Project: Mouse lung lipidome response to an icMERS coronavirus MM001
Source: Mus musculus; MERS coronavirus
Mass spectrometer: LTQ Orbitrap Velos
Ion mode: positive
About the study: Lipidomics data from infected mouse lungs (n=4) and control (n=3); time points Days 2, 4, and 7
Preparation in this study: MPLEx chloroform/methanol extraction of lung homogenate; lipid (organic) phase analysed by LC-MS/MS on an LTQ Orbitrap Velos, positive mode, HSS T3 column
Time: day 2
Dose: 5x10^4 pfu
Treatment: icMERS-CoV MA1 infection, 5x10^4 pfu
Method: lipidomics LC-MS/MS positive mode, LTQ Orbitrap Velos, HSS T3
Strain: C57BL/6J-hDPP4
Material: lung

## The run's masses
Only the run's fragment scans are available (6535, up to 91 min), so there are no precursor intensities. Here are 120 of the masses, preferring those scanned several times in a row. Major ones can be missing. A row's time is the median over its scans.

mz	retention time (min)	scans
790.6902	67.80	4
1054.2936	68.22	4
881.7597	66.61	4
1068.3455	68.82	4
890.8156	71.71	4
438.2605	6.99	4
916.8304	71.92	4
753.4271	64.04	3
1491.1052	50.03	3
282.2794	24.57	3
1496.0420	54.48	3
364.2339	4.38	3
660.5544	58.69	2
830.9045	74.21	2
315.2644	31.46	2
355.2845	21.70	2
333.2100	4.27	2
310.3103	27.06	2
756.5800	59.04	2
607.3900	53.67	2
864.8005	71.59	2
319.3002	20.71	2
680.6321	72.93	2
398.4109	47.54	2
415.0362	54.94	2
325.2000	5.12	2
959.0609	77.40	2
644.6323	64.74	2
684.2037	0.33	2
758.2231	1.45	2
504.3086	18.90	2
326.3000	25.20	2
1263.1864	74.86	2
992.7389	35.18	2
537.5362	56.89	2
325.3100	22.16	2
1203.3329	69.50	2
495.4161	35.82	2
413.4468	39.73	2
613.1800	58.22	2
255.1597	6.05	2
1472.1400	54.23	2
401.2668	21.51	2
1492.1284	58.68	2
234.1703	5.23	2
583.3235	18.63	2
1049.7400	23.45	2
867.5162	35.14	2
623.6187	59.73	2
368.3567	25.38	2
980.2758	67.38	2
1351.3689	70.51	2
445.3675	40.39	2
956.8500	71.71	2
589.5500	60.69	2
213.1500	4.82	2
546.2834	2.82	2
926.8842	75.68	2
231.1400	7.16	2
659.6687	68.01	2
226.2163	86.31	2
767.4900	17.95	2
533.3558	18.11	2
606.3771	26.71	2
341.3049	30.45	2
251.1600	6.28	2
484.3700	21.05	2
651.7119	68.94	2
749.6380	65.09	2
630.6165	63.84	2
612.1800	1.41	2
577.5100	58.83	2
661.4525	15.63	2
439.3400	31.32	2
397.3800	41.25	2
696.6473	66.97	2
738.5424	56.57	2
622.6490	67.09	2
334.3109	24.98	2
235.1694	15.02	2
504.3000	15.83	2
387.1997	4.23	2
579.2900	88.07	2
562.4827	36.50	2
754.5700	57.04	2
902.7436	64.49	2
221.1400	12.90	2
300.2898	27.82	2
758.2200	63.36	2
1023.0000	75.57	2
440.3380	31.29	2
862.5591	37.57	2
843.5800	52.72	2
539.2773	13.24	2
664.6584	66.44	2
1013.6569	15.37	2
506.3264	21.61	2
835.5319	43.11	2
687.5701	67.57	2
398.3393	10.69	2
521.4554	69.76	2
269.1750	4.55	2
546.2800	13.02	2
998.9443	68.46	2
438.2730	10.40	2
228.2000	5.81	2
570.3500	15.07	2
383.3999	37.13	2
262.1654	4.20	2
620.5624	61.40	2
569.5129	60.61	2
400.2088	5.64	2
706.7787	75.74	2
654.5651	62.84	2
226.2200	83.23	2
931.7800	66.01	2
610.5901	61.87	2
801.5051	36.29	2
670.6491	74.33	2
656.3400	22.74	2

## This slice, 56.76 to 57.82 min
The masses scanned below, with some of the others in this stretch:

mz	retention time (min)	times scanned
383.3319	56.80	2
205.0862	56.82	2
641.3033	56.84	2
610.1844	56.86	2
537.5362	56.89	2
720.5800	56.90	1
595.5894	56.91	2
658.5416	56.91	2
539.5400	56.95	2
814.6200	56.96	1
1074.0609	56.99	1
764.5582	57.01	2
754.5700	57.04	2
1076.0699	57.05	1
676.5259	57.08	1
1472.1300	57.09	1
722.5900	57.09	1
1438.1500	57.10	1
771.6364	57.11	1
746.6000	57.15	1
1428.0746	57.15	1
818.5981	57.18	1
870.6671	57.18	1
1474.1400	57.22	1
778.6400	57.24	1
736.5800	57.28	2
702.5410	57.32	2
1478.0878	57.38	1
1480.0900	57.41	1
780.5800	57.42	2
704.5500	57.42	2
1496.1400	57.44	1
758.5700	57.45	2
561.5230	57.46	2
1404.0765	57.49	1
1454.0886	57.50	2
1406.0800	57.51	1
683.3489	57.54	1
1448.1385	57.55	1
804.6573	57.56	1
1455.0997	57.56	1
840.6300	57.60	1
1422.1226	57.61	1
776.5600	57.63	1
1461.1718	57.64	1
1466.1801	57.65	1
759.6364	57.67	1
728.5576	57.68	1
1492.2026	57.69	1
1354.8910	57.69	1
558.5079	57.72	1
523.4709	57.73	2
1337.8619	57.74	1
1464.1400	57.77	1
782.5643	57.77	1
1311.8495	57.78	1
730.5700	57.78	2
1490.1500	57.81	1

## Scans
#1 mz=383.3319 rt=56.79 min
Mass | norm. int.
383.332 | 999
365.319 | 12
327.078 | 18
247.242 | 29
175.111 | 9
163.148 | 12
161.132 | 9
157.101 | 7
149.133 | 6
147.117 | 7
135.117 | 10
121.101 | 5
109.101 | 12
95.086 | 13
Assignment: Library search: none. Formula: undetermined. Low-mass fragments fit 163.148 C12H19+, 161.132 C12H17+, 157.101 C12H13+, 149.133 C11H17+, 147.117 C11H15+, 121.101 C9H13+, 109.101 C8H13+, 95.086 C7H11+.

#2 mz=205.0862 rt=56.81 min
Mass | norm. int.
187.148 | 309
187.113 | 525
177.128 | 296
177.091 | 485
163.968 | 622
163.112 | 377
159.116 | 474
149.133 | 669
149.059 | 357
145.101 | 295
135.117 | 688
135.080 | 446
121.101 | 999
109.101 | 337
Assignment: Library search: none. Formula: undetermined. Neutral losses: CO to 177.091.

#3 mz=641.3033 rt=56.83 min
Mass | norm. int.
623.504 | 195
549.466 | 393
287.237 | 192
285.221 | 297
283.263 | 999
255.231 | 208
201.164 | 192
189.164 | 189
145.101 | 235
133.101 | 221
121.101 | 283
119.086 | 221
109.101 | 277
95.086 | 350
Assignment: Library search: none. Formula: undetermined. Low-mass fragments fit 145.101 C11H13+, 133.101 C10H13+, 121.101 C9H13+, 119.086 C9H11+, 109.101 C8H13+, 95.086 C7H11+.

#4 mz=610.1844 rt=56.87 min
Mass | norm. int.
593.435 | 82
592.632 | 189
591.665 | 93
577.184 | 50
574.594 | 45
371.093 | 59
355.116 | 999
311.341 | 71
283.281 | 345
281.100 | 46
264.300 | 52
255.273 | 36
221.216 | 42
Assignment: Reads as siloxane background ion. This scan alone may not settle the call. Confidence 0.93.

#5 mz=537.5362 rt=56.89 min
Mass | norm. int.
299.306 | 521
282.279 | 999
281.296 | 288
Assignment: [M+H]+ of C34H68N2O2; probably N-[2-(hexadecanoylamino)ethyl]hexadecanamide, CCCCCCCCCCCCCCCC(=O)NCCNC(=O)CCCCCCCCCCCCCCC or a near isomer. Confidence 0.73. Likely class: Fatty Acyls.
Peak formulas, by exact mass:
- 281.296: C18H37N2+
- 282.279: C18H36NO+
- 299.306: C18H39N2O+

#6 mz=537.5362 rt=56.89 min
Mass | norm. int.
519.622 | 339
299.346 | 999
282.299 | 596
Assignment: Ion formula C34H69N2O2+; adduct and structure open. This scan alone may not settle the call. Much of the strong signal is not assigned to this ion.

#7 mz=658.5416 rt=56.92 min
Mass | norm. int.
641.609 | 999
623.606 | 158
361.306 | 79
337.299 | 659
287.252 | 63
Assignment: Ion formula C41H72NO5+; adduct and structure open. This scan alone may not settle the call. Much of the strong signal is not assigned to this ion.

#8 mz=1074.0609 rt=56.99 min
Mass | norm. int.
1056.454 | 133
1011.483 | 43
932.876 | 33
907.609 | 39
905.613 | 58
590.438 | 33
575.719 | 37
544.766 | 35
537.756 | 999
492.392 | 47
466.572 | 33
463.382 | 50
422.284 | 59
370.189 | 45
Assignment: Tentative composition C68H137N4O4+. This ion alone may not settle the call. Much of the strong signal is not assigned to this ion.

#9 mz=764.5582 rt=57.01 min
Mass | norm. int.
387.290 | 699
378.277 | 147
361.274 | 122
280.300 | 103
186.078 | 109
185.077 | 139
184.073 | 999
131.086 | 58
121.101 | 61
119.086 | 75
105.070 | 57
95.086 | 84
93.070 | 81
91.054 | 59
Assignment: Level 3: PC O-36:6 | C44H78NO7P | [M+H]+. Only the total of carbons and double bonds is known.
Peak formulas, by exact mass:
- 91.054: C7H7+
- 93.070: C7H9+
- 95.086: C7H11+
- 105.070: C8H9+
- 119.086: C9H11+
- 121.101: C9H13+
- 131.086: C10H11+
- 184.073: C5H15NO4P+
- 280.300: C19H38N+
- 361.274: C23H37O3+
- 387.290: C25H39O3+

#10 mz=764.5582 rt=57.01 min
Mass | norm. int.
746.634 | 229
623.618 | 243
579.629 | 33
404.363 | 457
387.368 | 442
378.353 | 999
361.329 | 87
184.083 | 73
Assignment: A weak lead: PC 36:4, C44H80NO8P, [M+H-H2O]+. Confidence 0.55.
Peak formulas, by exact mass:
- 361.329: C21H45O4+

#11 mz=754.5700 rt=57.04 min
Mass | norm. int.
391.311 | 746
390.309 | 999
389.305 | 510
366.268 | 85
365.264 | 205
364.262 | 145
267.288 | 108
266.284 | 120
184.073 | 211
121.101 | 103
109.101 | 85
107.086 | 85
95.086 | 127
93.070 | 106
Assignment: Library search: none. Candidate ion formulas, none certain: C41H82NNaO7P+ 0.17. Low-mass fragments fit 121.101 C9H13+, 109.101 C8H13+, 107.086 C8H11+, 95.086 C7H11+, 93.070 C7H9+.

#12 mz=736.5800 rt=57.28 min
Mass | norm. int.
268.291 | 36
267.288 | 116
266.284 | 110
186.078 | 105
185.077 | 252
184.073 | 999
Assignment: A weak lead: PC O-32:0;O, C40H82NO8P, [M+H]+. Confidence 0.82.
Peak formulas, by exact mass:
- 184.073: C5H15NO4P+
- 266.284: C18H36N+

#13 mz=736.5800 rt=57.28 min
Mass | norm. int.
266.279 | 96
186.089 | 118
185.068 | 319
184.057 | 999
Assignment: Tentative composition C40H83NO8P+. This scan alone may not settle the call.

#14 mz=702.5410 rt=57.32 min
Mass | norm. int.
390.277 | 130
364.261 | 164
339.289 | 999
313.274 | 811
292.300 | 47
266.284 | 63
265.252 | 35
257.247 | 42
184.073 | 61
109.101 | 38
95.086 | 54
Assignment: Ion formula C39H77NO7P+; adduct and structure open. Confidence 0.99.
Peak formulas, by exact mass:
- 95.086: C7H11+
- 184.073: C5H15NO4P+
- 257.247: C16H33O2+
- 266.284: C18H36N+
- 292.300: C20H38N+
- 313.274: C19H37O3+
- 339.289: C21H39O3+
- 390.277: C20H41NO4P+

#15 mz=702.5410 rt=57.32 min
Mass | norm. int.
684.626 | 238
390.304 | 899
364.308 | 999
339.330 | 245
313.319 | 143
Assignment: Ion formula C39H77NO7P+; adduct and structure open. This scan alone may not settle the call. Much of the strong signal is not assigned to this ion.

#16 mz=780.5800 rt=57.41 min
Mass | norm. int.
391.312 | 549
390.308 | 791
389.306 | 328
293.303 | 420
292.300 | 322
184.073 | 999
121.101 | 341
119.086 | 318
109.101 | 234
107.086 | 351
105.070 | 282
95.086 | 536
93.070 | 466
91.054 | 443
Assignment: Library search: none. Formula: undetermined. Low-mass fragments fit 121.101 C9H13+, 119.086 C9H11+, 109.101 C8H13+, 107.086 C8H11+, 105.070 C8H9+, 95.086 C7H11+, 93.070 C7H9+, 91.054 C7H7+.

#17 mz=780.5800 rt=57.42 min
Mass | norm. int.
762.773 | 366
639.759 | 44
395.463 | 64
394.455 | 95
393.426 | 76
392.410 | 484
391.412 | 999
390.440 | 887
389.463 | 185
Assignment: Tentative composition C45H81NO7P+. The selected precursor is its M+2 isotope peak.

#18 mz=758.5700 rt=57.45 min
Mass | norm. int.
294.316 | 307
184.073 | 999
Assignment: Tentative composition C40H82NNaO8P+. This ion alone may not settle the call. Confidence 0.54.
Peak formulas, by exact mass:
- 294.316: C20H40N+

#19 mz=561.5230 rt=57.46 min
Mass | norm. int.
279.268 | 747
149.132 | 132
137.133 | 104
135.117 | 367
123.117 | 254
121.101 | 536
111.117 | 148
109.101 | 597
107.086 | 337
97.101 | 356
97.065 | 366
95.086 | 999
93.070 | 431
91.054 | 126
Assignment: Tentative composition C37H69O3+. Confidence 0.87.
Peak formulas, by exact mass:
- 91.054: C7H7+
- 93.070: C7H9+
- 95.086: C7H11+
- 97.065: C6H9O+
- 97.101: C7H13+
- 107.086: C8H11+
- 109.101: C8H13+
- 111.117: C8H15+
- 121.101: C9H13+
- 123.117: C9H15+
- 135.117: C10H15+
- 137.133: C10H17+
- 149.132: C11H17+
- 279.268: C19H35O+

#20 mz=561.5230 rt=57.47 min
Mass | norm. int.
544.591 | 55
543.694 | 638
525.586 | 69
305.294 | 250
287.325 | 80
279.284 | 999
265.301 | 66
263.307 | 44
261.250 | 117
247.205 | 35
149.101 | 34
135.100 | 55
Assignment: Tentative composition C37H69O3+. This scan alone may not settle the call. Much of the strong signal is not assigned to this ion.

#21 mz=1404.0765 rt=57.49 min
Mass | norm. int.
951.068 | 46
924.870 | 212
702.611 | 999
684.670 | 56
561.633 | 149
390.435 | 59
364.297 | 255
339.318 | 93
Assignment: Tentative composition C78H153N2O14P2+. This ion alone may not settle the call. Much of the strong signal is not assigned to this ion.

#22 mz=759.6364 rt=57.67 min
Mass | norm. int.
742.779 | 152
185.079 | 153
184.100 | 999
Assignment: Probably SM 38:1;O2, C43H87N2O6P, as [M+H]+. Confidence 0.75.

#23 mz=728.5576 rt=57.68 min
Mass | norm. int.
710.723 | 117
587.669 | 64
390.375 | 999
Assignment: A weak lead: PE 36:1, C41H80NO8P, [M+H-H2O]+. Confidence 0.64.
Peak formulas, by exact mass:
- 390.375: C26H48NO+

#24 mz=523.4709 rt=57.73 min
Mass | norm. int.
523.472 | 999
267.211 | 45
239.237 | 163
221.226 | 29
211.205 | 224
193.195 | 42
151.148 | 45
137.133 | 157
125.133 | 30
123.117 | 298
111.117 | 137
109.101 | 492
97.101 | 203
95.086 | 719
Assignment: Tentative composition C33H63O4+.
Peak formulas, by exact mass:
- 95.086: C7H11+
- 97.101: C7H13+
- 109.101: C8H13+
- 111.117: C8H15+
- 123.117: C9H15+
- 125.133: C9H17+
- 137.133: C10H17+
- 151.148: C11H19+
- 193.195: C14H25+
- 211.205: C14H27O+
- 221.226: C16H29+
- 239.237: C16H31O+
- 267.211: C20H27+
- 523.472: C33H63O4+ precursor

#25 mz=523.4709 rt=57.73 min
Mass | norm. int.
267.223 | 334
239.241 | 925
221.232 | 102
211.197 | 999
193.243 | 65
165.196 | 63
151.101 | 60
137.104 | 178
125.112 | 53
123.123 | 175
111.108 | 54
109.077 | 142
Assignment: Ion formula C33H63O4+; adduct and structure open. This scan alone may not settle the call.

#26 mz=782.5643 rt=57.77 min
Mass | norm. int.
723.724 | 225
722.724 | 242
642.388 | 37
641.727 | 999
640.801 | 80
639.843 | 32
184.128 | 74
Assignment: Tentative composition C44H81NO8P+. This scan alone may not settle the call. Much of the strong signal is not assigned to this ion.

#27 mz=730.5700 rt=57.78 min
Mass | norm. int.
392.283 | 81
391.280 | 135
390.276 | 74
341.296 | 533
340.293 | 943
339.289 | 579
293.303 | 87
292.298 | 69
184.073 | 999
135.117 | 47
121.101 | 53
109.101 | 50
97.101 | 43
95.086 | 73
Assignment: Formula only (level 4): ion C41H81NO7P+; adduct uncertain.
Peak formulas, by exact mass:
- 95.086: C7H11+
- 97.101: C7H13+
- 109.101: C8H13+
- 121.101: C9H13+
- 135.117: C10H15+
- 184.073: C5H15NO4P+
- 292.298: C20H38N+
- 339.289: C21H39O3+
- 392.283: C23H38NO4+

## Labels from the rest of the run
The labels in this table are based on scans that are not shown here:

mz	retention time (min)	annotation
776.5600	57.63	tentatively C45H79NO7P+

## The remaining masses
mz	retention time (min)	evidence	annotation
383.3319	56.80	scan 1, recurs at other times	no label (perhaps background, or a peak's tail)
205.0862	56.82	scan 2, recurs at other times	no label (perhaps background, or a peak's tail)
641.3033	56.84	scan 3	no label
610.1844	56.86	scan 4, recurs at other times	probably a siloxane background ion (perhaps background, or a peak's tail)
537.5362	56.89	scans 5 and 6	likely N-[2-(hexadecanoylamino)ethyl]hexadecanamide or an isomer, C34H68N2O2 [M+H]+, usually a lab contaminant
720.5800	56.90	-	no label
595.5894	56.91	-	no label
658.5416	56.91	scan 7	probably C41H72NO5+ (the spectrum may be mixed)
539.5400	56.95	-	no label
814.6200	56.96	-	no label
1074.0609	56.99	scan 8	tentatively C68H137N4O4+ (the spectrum may be mixed)
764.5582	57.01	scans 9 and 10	PC O-36:6, C44H78NO7P [M+H]+
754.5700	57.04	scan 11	no label
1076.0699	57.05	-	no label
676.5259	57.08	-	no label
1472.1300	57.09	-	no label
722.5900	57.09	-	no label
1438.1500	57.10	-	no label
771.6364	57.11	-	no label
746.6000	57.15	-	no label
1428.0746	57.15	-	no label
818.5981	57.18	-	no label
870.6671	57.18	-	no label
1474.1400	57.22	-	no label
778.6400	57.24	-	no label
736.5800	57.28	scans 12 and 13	tentatively PC O-32:0;O, C40H82NO8P [M+H]+
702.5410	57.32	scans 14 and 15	C39H77NO7P+
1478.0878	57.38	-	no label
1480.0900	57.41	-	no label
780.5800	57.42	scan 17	perhaps an isotope peak of C45H81NO7P+
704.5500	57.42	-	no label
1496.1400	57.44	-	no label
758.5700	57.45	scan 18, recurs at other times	tentatively C40H82NNaO8P+ (perhaps background, or a peak's tail)
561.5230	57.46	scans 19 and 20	tentatively C37H69O3+
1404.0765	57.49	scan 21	tentatively C78H153N2O14P2+ (the spectrum may be mixed)
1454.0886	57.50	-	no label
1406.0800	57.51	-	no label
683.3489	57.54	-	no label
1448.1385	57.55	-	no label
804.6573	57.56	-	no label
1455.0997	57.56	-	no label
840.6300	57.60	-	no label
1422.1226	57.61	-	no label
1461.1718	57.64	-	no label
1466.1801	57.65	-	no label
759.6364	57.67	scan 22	likely SM 38:1;O2, C43H87N2O6P [M+H]+
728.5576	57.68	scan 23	tentatively PE 36:1, C41H80NO8P [M+H-H2O]+
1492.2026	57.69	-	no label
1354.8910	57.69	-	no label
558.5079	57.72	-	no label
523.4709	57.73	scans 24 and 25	tentatively C33H63O4+
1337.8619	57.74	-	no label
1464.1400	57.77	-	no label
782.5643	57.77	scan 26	tentatively C44H81NO8P+ (the spectrum may be mixed)
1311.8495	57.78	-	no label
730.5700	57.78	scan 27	C41H81NO7P+
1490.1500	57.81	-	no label